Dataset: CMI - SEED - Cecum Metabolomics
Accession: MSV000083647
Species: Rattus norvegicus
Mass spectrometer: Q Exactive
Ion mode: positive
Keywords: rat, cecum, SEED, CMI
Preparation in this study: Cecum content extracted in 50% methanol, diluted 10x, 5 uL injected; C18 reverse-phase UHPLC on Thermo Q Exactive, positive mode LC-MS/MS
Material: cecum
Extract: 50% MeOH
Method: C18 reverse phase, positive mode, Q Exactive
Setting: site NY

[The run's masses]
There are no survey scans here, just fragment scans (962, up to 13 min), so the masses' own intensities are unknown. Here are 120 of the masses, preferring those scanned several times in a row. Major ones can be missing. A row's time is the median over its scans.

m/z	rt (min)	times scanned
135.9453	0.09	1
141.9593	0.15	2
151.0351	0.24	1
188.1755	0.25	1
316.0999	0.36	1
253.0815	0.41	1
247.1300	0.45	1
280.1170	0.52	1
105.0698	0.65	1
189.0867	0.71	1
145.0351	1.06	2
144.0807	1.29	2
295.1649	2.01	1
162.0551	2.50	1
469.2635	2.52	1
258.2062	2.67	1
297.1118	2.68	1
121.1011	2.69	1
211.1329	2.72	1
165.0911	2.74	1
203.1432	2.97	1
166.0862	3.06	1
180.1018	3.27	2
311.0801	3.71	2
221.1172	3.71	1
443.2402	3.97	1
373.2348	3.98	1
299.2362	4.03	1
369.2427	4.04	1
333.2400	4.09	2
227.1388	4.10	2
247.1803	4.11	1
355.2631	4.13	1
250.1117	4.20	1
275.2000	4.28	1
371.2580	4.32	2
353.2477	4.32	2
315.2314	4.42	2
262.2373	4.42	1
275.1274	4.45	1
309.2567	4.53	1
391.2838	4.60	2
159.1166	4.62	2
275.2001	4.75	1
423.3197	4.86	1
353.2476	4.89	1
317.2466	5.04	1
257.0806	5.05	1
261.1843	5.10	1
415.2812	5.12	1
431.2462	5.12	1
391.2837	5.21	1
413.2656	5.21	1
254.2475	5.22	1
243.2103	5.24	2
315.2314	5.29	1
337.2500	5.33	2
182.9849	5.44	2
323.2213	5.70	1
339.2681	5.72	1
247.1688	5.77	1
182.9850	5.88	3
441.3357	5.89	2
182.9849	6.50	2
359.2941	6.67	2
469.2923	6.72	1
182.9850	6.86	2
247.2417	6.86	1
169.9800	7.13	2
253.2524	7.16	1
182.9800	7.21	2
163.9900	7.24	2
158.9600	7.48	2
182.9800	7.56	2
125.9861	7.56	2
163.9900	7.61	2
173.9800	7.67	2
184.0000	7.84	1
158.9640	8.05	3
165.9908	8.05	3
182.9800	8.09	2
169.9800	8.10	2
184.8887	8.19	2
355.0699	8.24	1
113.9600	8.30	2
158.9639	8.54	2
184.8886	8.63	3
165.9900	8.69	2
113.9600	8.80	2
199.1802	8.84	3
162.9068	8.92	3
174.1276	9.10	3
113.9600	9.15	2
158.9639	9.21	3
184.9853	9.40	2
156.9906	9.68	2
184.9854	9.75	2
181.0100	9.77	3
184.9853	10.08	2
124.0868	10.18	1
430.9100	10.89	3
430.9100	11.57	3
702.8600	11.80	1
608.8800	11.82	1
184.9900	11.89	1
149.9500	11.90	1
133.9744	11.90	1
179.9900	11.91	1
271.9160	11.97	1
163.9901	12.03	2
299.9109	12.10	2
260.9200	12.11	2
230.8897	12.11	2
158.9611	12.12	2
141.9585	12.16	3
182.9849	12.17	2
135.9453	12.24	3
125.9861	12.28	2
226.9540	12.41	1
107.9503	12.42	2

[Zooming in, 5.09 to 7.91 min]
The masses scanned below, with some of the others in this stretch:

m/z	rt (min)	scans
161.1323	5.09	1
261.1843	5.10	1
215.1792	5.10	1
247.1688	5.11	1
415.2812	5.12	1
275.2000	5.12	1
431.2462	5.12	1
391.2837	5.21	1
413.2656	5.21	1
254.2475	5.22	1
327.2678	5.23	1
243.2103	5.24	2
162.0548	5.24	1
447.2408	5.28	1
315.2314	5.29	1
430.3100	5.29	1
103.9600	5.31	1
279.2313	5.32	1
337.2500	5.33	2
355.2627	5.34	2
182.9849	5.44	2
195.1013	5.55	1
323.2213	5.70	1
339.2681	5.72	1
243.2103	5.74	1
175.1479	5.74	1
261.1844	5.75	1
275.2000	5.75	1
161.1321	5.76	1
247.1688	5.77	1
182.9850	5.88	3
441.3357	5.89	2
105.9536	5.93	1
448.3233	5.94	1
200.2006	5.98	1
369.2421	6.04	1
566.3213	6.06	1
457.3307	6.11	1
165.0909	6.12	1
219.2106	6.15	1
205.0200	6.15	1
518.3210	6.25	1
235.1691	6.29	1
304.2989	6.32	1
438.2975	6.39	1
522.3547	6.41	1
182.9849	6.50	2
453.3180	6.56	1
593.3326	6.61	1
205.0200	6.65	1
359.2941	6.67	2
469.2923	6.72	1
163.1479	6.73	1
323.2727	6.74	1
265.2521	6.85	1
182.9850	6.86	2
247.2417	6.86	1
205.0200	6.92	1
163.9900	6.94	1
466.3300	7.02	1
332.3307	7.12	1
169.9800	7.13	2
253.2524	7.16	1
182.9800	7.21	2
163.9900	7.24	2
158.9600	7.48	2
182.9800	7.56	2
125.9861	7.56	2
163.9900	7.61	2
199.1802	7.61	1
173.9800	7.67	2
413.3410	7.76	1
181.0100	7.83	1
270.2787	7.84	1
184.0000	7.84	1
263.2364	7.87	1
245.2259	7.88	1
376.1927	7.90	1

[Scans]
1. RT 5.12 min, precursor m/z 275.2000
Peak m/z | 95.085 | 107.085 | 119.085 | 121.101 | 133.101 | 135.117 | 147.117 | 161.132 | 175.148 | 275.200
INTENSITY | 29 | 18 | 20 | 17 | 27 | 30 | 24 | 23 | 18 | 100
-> Ion formula C18H27O2+; adduct and structure open.
Fragment ions: m/z 95.085 C7H11+ (loss of C11H16O2); m/z 107.085 C8H11+ (loss of C10H16O2); m/z 119.085 C9H11+ (loss of C9H16O2); m/z 121.101 C9H13+ (loss of C9H14O2); m/z 133.101 C10H13+ (loss of C8H14O2); m/z 135.117 C10H15+ (loss of C8H12O2); m/z 147.117 C11H15+ (loss of C7H12O2); m/z 161.132 C12H17+ (loss of C6H10O2); m/z 175.148 C13H19+ (loss of C5H8O2); m/z 275.200 C18H27O2+ (precursor)

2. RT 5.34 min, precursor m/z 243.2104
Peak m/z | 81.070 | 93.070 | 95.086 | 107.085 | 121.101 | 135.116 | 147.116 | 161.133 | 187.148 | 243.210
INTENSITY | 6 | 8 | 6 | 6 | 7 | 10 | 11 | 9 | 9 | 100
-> Ion formula C18H27+; adduct and structure open.
Fragment ions: m/z 81.070 C6H9+ (loss of C12H18); m/z 93.070 C7H9+ (loss of C11H18); m/z 95.086 C7H11+ (loss of C11H16); m/z 107.085 C8H11+ (loss of C10H16); m/z 121.101 C9H13+ (loss of C9H14); m/z 135.116 C10H15+ (loss of C8H12); m/z 147.116 C11H15+ (loss of C7H12); m/z 161.133 C12H17+ (loss of C6H10); m/z 187.148 C14H19+ (loss of C4H8); m/z 243.210 C18H27+ (precursor)

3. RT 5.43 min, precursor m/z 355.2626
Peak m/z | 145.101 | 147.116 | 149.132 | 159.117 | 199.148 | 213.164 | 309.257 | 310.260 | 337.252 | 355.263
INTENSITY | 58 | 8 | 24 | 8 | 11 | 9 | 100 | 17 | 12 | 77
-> Ion formula C24H35O2+; adduct and structure open.
Fragment ions: m/z 145.101 C11H13+; m/z 147.116 C11H15+; m/z 149.132 C11H17+; m/z 159.117 C12H15+ (loss of C12H20O2); m/z 199.148 C15H19+ (loss of C9H16O2); m/z 213.164 C16H21+ (loss of C8H14O2); m/z 309.257 C23H33+ (loss of CH2O2); m/z 337.252 C24H33O+ (loss of H2O); m/z 355.263 C24H35O2+ (precursor)

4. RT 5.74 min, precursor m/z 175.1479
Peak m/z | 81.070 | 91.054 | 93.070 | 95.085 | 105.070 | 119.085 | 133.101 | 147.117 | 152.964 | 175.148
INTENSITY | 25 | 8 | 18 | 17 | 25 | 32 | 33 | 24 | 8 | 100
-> Ion formula C13H19+; adduct and structure open.
Fragment ions: m/z 81.070 C6H9+ (loss of C7H10); m/z 91.054 C7H7+ (loss of C6H12); m/z 93.070 C7H9+ (loss of C6H10); m/z 95.085 C7H11+ (loss of C6H8); m/z 105.070 C8H9+ (loss of C5H10); m/z 119.085 C9H11+ (loss of C4H8); m/z 133.101 C10H13+ (loss of C3H6); m/z 147.117 C11H15+ (loss of C2H4); m/z 175.148 C13H19+ (precursor)

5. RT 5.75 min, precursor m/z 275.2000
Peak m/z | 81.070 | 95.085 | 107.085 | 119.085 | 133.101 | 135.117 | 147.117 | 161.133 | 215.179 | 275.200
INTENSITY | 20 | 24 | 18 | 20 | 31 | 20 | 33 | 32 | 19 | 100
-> Ion formula C18H27O2+; adduct and structure open.
Fragment ions: m/z 81.070 C6H9+ (loss of C12H18O2); m/z 95.085 C7H11+ (loss of C11H16O2); m/z 107.085 C8H11+ (loss of C10H16O2); m/z 119.085 C9H11+ (loss of C9H16O2); m/z 133.101 C10H13+ (loss of C8H14O2); m/z 135.117 C10H15+ (loss of C8H12O2); m/z 147.117 C11H15+ (loss of C7H12O2); m/z 161.133 C12H17+ (loss of C6H10O2); m/z 215.179 C16H23+ (loss of C2H4O2); m/z 275.200 C18H27O2+ (precursor)

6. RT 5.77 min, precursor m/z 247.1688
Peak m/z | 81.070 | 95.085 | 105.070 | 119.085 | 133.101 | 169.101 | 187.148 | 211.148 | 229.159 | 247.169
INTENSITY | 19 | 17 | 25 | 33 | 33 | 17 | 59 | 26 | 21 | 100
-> Ion formula C16H23O2+; adduct and structure open.
Fragment ions: m/z 81.070 C6H9+ (loss of C10H14O2); m/z 95.085 C7H11+ (loss of C9H12O2); m/z 105.070 C8H9+ (loss of C8H14O2); m/z 119.085 C9H11+ (loss of C7H12O2); m/z 133.101 C10H13+ (loss of C6H10O2); m/z 169.101 C13H13+; m/z 187.148 C14H19+ (loss of C2H4O2); m/z 211.148 C16H19+ (loss of 2 H2O); m/z 229.159 C16H21O+ (loss of H2O); m/z 247.169 C16H23O2+ (precursor)

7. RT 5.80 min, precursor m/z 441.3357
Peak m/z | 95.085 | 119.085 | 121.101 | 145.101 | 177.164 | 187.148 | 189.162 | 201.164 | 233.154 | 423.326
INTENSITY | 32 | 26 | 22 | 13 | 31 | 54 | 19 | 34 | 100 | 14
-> Ion formula C29H45O3+; adduct and structure open.
Fragment ions: m/z 95.085 C7H11+; m/z 119.085 C9H11+; m/z 121.101 C9H13+; m/z 145.101 C11H13+; m/z 177.164 C13H21+; m/z 187.148 C14H19+; m/z 201.164 C15H21+; m/z 233.154 C15H21O2+; m/z 423.326 C29H43O2+ (loss of H2O)

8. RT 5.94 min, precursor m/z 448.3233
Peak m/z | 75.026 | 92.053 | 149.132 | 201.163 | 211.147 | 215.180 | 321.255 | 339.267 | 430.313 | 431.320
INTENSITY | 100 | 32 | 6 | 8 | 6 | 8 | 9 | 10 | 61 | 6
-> Tentative composition C27H46NO2S+.
Fragment ions: m/z 75.026 C3H7S+; m/z 92.053 C3H10NS+; m/z 149.132 C11H17+; m/z 201.163 C15H21+; m/z 215.180 C16H23+; m/z 339.267 C24H35O+; m/z 430.313 C27H44NOS+ (loss of H2O)
Possible structures for C27H47NO3S [M+H-H2O]+ (probability): CSCCNC(=O)CCC(C)C1CCC2C3C(O)CC4CC(O)CCC4(C)C3CCC12C: 41%; CSCCNC(=O)CCC(C)C1CCC2C3CCC4CC(O)CCC4(C)C3CC(O)C12C: 5%; other: 54%

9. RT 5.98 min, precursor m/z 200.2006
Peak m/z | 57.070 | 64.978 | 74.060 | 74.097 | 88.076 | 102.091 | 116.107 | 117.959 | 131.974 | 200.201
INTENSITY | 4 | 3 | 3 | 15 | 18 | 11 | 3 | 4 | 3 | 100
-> Ion C12H26NO+, likely [M+H]+ of C12H25NO; structure open.
Fragment ions: m/z 57.070 C4H9+ (loss of C8H17NO); m/z 74.060 C3H8NO+ (loss of C9H18); m/z 74.097 C4H12N+ (loss of C8H14O); m/z 88.076 C4H10NO+ (loss of C8H16); m/z 102.091 C5H12NO+ (loss of C7H14); m/z 116.107 C6H14NO+ (loss of C6H12); m/z 200.201 C12H26NO+ (precursor)
Possible structures for C12H25NO [M+H]+ (probability): N,N-diethyloctanamide, CCCCCCCC(=O)N(CC)CC: 9%; Dodecanamide, CCCCCCCCCCCC(N)=O: 7%; other: 84%

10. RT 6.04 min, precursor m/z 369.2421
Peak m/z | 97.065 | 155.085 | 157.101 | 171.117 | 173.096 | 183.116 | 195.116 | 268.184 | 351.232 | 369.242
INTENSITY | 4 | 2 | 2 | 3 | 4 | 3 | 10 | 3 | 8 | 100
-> Ion formula C24H33O3+; adduct and structure open.
Fragment ions: m/z 97.065 C6H9O+; m/z 155.085 C12H11+; m/z 157.101 C12H13+; m/z 171.117 C13H15+ (loss of C11H18O3); m/z 173.096 C12H13O+ (loss of C12H20O2); m/z 183.116 C14H15+ (loss of C10H18O3); m/z 195.116 C15H15+ (loss of C9H18O3); m/z 351.232 C24H31O2+ (loss of H2O); m/z 369.242 C24H33O3+ (precursor)

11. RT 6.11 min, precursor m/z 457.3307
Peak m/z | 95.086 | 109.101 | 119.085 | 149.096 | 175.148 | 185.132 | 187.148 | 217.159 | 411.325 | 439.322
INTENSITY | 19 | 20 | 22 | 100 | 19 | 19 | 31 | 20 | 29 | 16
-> Ion C29H45O4+, likely [M+H]+ of C29H44O4; structure open.
Fragment ions: m/z 95.086 C7H11+; m/z 109.101 C8H13+; m/z 119.085 C9H11+; m/z 149.096 C10H13O+; m/z 175.148 C13H19+; m/z 185.132 C14H17+; m/z 187.148 C14H19+; m/z 217.159 C15H21O+; m/z 411.325 C28H43O2+ (loss of CH2O2); m/z 439.322 C29H43O3+ (loss of H2O)
Possible structures for C29H44O4 [M+H]+ (probability): 30-Norhederagenin, C=C1CCC2(C(=O)O)CCC3(C)C(=CCC4C5(C)CCC(O)C(C)(CO)C5CCC43C)C2C1: 11%; CC(C)=CCCC1=C2C(CC3(C)C2CC(O)C2C4(C)CCC(O)C(C)C4CCC23C)OC1=O: 4%; other: 85%

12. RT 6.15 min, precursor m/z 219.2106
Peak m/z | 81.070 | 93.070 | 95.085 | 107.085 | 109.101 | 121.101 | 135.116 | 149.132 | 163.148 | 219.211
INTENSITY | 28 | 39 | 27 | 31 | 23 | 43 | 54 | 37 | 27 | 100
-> Ion formula C16H27+; adduct and structure open.
Fragment ions: m/z 81.070 C6H9+ (loss of C10H18); m/z 93.070 C7H9+ (loss of C9H18); m/z 95.085 C7H11+ (loss of C9H16); m/z 107.085 C8H11+ (loss of C8H16); m/z 109.101 C8H13+ (loss of C8H14); m/z 121.101 C9H13+ (loss of C7H14); m/z 135.116 C10H15+ (loss of C6H12); m/z 149.132 C11H17+ (loss of C5H10); m/z 163.148 C12H19+ (loss of C4H8); m/z 219.211 C16H27+ (precursor)

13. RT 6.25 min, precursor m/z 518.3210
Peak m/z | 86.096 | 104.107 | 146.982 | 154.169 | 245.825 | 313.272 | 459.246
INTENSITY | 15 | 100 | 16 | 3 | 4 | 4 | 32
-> Lipid LPC 16:0 (C24H50NO7P, [M+Na]+), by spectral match.
Fragment ions: m/z 86.096 C5H12N+; m/z 104.107 C5H14NO+; m/z 146.982 C2H5NaO4P+; m/z 459.246 C21H41NaO7P+ (loss of C3H9N)

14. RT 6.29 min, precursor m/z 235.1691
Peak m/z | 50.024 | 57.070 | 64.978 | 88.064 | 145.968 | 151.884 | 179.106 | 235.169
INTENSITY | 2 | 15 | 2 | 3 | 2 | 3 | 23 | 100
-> Ion C15H23O2+, likely [M+H]+ of C15H22O2; structure open.
Fragment ions: m/z 57.070 C4H9+ (loss of C11H14O2); m/z 179.106 C11H15O2+ (loss of C4H8); m/z 235.169 C15H23O2+ (precursor)
Possible structures for C15H22O2 [M+H]+ (probability): 3,5-Ditert-butyl-4-hydroxybenzaldehyde, CC(C)(C)c1cc(C=O)cc(C(C)(C)C)c1O: 46%; 3,5-Di-tert-butylsalicylaldehyde, CC(C)(C)c1cc(C=O)c(O)c(C(C)(C)C)c1: 7%; other: 47%

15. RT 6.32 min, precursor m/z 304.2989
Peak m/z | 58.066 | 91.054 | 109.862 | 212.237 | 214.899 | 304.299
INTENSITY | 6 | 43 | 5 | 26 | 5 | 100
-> Benzododecinium, CCCCCCCCCCCC[N+](C)(C)Cc1ccccc1 or a close isomer (C21H38N, [M]+).
Fragment ions: m/z 58.066 C3H8N+; m/z 91.054 C7H7+; m/z 212.237 C14H30N+ (loss of C7H8); m/z 304.299 C21H38N+ (precursor)

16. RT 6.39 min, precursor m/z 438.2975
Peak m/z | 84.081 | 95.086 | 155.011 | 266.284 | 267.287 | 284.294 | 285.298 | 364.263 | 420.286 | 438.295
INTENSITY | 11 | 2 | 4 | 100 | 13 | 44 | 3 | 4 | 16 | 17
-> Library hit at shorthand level: LPE O-16:1 | C21H44NO6P | [M+H]+.
Fragment ions: m/z 84.081 C5H10N+; m/z 95.086 C7H11+; m/z 155.011 C3H8O5P+; m/z 266.284 C18H36N+ (loss of C3H9O6P); m/z 284.294 C18H38NO+ (loss of C3H7O5P); m/z 420.286 C21H43NO5P+ (loss of H2O); m/z 438.295 C21H45NO6P+ (precursor)

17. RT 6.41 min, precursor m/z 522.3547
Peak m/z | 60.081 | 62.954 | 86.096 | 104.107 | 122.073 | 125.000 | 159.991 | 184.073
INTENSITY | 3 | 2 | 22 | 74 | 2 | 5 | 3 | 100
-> lysophosphatidylcholine; LPC 18:1; C26H52NO7P; [M+H]+.
Fragment ions: m/z 86.096 C5H12N+; m/z 104.107 C5H14NO+; m/z 125.000 C2H6O4P+; m/z 184.073 C5H15NO4P+

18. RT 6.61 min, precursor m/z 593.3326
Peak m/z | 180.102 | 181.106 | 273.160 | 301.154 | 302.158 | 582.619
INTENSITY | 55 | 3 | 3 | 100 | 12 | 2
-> Ion formula C33H45N4O6+; adduct and structure open.
Fragment ions: m/z 180.102 C10H14NO2+; m/z 301.154 C17H21N2O3+

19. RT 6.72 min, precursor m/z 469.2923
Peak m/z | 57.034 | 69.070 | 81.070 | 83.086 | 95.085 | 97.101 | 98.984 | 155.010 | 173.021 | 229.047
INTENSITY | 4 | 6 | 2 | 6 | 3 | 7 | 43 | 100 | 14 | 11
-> Lipid LPG O-16:1 (C22H45O8P, [M+H]+); chains and positions are not fixed.
Fragment ions: m/z 69.070 C5H9+; m/z 83.086 C6H11+; m/z 97.101 C7H13+; m/z 98.984 H4O4P+; m/z 155.010 C3H8O5P+; m/z 173.021 C3H10O6P+; m/z 229.047 C6H14O7P+

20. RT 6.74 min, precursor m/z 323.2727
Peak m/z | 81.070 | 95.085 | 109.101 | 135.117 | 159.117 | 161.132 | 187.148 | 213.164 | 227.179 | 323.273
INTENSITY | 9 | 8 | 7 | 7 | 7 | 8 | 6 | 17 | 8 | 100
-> Ion formula C24H35+; adduct and structure open.
Fragment ions: m/z 81.070 C6H9+; m/z 95.085 C7H11+; m/z 109.101 C8H13+; m/z 135.117 C10H15+ (loss of C14H20); m/z 159.117 C12H15+ (loss of C12H20); m/z 161.132 C12H17+ (loss of C12H18); m/z 187.148 C14H19+ (loss of C10H16); m/z 213.164 C16H21+ (loss of C8H14); m/z 227.179 C17H23+ (loss of C7H12); m/z 323.273 C24H35+ (precursor)

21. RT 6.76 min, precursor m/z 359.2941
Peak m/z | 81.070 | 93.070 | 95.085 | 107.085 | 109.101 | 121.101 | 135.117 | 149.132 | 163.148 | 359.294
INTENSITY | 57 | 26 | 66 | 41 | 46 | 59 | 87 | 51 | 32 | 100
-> C24H40O3, seen as [M+H-H2O]+. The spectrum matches Lithocholic acid, CC(CCC(=O)O)C1CCC2C3CCC4CC(O)CCC4(C)C3CCC12C (MSI level 2).
Fragment ions: m/z 81.070 C6H9+; m/z 93.070 C7H9+; m/z 95.085 C7H11+; m/z 107.085 C8H11+; m/z 109.101 C8H13+; m/z 121.101 C9H13+; m/z 135.117 C10H15+; m/z 149.132 C11H17+; m/z 163.148 C12H19+ (loss of C12H20O2); m/z 359.294 C24H39O2+ (precursor)

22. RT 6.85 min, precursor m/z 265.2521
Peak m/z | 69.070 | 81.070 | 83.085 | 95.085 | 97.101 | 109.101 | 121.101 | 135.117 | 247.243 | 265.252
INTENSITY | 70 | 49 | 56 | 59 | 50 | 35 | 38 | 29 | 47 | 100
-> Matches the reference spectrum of FA 18:1: C18H34O2, ion [M+H-H2O]+.
Fragment ions: m/z 69.070 C5H9+ (loss of C13H24O); m/z 81.070 C6H9+ (loss of C12H24O); m/z 83.085 C6H11+ (loss of C12H22O); m/z 95.085 C7H11+ (loss of C11H22O); m/z 97.101 C7H13+ (loss of C11H20O); m/z 109.101 C8H13+ (loss of C10H20O); m/z 121.101 C9H13+ (loss of C9H20O); m/z 135.117 C10H15+ (loss of C8H18O); m/z 247.243 C18H31+ (loss of H2O); m/z 265.252 C18H33O+ (precursor)

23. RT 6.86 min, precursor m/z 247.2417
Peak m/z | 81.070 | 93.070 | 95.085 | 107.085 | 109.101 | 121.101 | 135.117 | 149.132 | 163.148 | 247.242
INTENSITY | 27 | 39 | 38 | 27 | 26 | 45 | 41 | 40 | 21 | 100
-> Appears at about the same time as scan 22, and together they fit one molecule, C18H34O2, as [M+H-H2O]+ there and [M+H-2H2O]+ here. So this ion is probably C18H31+.
Fragment ions: m/z 81.070 C6H9+ (loss of C12H22); m/z 93.070 C7H9+ (loss of C11H22); m/z 95.085 C7H11+ (loss of C11H20); m/z 107.085 C8H11+ (loss of C10H20); m/z 109.101 C8H13+ (loss of C10H18); m/z 121.101 C9H13+ (loss of C9H18); m/z 135.117 C10H15+ (loss of C8H16); m/z 149.132 C11H17+ (loss of C7H14); m/z 163.148 C12H19+ (loss of C6H12); m/z 247.242 C18H31+ (precursor)

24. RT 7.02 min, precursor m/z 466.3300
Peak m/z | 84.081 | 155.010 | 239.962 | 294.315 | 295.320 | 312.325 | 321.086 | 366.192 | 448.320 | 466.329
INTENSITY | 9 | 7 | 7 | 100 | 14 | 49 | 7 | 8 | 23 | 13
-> Ion C23H49NO6P+, likely [M+H]+ of C23H48NO6P; structure open.
Fragment ions: m/z 84.081 C5H10N+; m/z 155.010 C3H8O5P+; m/z 294.315 C20H40N+ (loss of C3H9O6P); m/z 312.325 C20H42NO+ (loss of C3H7O5P); m/z 448.320 C23H47NO5P+ (loss of H2O); m/z 466.329 C23H49NO6P+ (precursor)
Possible structures for C23H48NO6P [M+H]+ (probability): CCCCCCCCC=CCCCCCCCCNCCOP(=O)(O)OCC(O)CO (in silico): 9%; other: 91%

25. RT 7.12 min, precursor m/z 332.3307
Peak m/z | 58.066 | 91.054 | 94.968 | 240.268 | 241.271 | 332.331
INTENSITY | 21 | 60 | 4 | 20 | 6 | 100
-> Ion formula C23H42N+; adduct and structure open.
Fragment ions: m/z 58.066 C3H8N+; m/z 91.054 C7H7+; m/z 240.268 C16H34N+ (loss of C7H8); m/z 332.331 C23H42N+ (precursor)

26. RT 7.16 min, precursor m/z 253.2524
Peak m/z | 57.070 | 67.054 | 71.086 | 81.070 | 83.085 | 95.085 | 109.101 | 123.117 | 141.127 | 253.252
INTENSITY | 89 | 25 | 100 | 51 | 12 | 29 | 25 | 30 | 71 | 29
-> Ion formula C17H33O+; adduct and structure open. Class: Fatty Acyls.
Fragment ions: m/z 57.070 C4H9+ (loss of C13H24O); m/z 67.054 C5H7+ (loss of C12H26O); m/z 71.086 C5H11+ (loss of C12H22O); m/z 81.070 C6H9+ (loss of C11H24O); m/z 83.085 C6H11+ (loss of C11H22O); m/z 95.085 C7H11+ (loss of C10H22O); m/z 109.101 C8H13+ (loss of C9H20O); m/z 123.117 C9H15+ (loss of C8H18O); m/z 141.127 C9H17O+ (loss of C8H16); m/z 253.252 C17H33O+ (precursor)

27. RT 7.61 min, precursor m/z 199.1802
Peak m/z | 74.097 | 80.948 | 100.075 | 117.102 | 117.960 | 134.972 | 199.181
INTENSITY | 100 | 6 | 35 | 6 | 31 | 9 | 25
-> Ion C11H23N2O+, likely [M+H]+ of C11H22N2O; structure open.
Fragment ions: m/z 74.097 C4H12N+ (loss of C7H11NO); m/z 100.075 C5H10NO+ (loss of C6H13N); m/z 117.102 C5H13N2O+ (loss of C6H10); m/z 199.181 C11H23N2O+ (precursor)
Possible structures for C11H22N2O [M+H]+ (probability): 3-cyclohexyl-1,1-diethylurea, CCN(CC)C(=O)NC1CCCCC1: 27%; other: 73%

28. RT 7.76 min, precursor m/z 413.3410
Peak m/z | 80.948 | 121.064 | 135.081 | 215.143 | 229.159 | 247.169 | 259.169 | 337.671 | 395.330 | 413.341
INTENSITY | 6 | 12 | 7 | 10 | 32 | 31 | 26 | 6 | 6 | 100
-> Ion formula C28H45O2+; adduct and structure open.
Fragment ions: m/z 121.064 C8H9O+; m/z 135.081 C9H11O+; m/z 215.143 C15H19O+ (loss of C13H26O); m/z 229.159 C16H21O+ (loss of C12H24O); m/z 247.169 C16H23O2+ (loss of C12H22); m/z 259.169 C17H23O2+ (loss of C11H22); m/z 395.330 C28H43O+ (loss of H2O); m/z 413.341 C28H45O2+ (precursor)

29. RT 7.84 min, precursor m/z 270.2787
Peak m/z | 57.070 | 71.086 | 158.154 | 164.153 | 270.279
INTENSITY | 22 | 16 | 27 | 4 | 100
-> Ion C17H36NO+, likely [M+H]+ of C17H35NO; structure open.
Fragment ions: m/z 57.070 C4H9+; m/z 71.086 C5H11+ (loss of C12H25NO); m/z 158.154 C9H20NO+ (loss of C8H16); m/z 270.279 C17H36NO+ (precursor)
Possible structures for C17H35NO [M+H]+ (probability): N,N-bis(2-ethylhexyl)formamide, CCCCC(CC)CN(C=O)CC(CC)CCCC: 28%; N,N-dioctylformamide, CCCCCCCCN(C=O)CCCCCCCC: 6%; N-octylnonanamide, CCCCCCCCNC(=O)CCCCCCCC: 4%; other: 62%

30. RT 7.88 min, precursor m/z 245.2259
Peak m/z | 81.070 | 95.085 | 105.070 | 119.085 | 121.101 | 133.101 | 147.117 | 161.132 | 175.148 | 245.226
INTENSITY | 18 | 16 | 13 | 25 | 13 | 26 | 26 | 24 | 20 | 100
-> Ion formula C18H29+; adduct and structure open.
Fragment ions: m/z 81.070 C6H9+ (loss of C12H20); m/z 95.085 C7H11+ (loss of C11H18); m/z 105.070 C8H9+ (loss of C10H20); m/z 119.085 C9H11+ (loss of C9H18); m/z 121.101 C9H13+ (loss of C9H16); m/z 133.101 C10H13+ (loss of C8H16); m/z 147.117 C11H15+ (loss of C7H14); m/z 161.132 C12H17+ (loss of C6H12); m/z 175.148 C13H19+ (loss of C5H10); m/z 245.226 C18H29+ (precursor)

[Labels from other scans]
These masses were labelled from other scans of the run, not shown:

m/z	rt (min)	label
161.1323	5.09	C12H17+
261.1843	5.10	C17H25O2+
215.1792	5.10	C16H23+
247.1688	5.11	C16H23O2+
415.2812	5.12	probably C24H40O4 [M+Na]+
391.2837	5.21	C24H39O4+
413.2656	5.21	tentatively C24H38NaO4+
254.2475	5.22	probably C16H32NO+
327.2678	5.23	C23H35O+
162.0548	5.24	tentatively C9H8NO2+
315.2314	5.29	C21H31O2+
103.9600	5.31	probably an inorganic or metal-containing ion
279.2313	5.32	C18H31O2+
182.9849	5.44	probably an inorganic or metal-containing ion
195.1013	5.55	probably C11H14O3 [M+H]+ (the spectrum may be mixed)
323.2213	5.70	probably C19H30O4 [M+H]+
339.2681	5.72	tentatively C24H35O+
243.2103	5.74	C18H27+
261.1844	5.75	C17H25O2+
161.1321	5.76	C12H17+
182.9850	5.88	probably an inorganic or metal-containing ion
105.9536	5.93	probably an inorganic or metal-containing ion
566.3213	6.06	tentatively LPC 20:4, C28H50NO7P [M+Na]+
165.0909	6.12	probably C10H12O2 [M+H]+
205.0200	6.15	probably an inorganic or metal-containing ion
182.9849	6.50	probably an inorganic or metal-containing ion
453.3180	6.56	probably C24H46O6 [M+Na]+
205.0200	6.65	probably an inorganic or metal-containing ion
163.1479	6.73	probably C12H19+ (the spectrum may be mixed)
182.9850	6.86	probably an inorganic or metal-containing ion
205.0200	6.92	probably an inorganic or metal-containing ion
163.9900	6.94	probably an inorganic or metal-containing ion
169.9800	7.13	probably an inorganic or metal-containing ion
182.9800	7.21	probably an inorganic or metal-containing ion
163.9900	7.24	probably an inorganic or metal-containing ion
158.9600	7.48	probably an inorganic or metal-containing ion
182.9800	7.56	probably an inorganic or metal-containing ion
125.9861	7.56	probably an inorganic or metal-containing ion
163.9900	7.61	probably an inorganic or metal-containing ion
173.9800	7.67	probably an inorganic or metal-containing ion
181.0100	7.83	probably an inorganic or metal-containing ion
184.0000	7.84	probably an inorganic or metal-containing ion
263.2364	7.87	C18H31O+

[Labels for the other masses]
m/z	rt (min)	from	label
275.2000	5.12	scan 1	C18H27O2+
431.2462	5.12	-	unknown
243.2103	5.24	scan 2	C18H27+
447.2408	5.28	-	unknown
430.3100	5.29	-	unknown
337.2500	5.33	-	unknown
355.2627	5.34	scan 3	C24H35O2+
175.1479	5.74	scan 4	C13H19+
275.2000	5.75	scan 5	C18H27O2+
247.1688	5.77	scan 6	C16H23O2+
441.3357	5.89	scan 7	C29H45O3+
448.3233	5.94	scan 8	tentatively C27H46NO2S+
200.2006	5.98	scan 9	probably C12H25NO [M+H]+
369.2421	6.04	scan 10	C24H33O3+
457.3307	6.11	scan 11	probably C29H44O4 [M+H]+
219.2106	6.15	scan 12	C16H27+
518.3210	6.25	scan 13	putatively LPC 16:0, C24H50NO7P [M+Na]+
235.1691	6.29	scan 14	probably C15H22O2 [M+H]+
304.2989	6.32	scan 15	Benzododecinium or an isomer, C21H38N [M]+, usually a lab contaminant
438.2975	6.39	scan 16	putatively LPE O-16:1, C21H44NO6P [M+H]+
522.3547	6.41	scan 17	LPC 18:1, C26H52NO7P [M+H]+
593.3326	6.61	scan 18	C33H45N4O6+
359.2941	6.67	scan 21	putatively Lithocholic acid, C24H40O3 [M+H-H2O]+
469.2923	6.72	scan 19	LPG O-16:1, C22H45O8P [M+H]+
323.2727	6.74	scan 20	C24H35+
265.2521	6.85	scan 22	putatively FA 18:1, C18H34O2 [M+H-H2O]+
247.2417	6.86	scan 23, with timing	probably [M+H-2H2O]+ of the molecule that gives 265.2521 (putatively FA 18:1)
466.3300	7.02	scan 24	probably C23H48NO6P [M+H]+
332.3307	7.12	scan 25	C23H42N+
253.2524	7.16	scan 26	C17H33O+
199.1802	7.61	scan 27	probably C11H22N2O [M+H]+
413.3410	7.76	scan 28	C28H45O2+
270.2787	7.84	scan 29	probably C17H35NO [M+H]+
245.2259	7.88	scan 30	C18H29+
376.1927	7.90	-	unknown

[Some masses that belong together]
- At 6.85 min, 2 masses probably come from one molecule, putatively FA 18:1 (C18H34O2): 265.2521 [M+H-H2O]+ and 247.2417 [M+H-2H2O]+.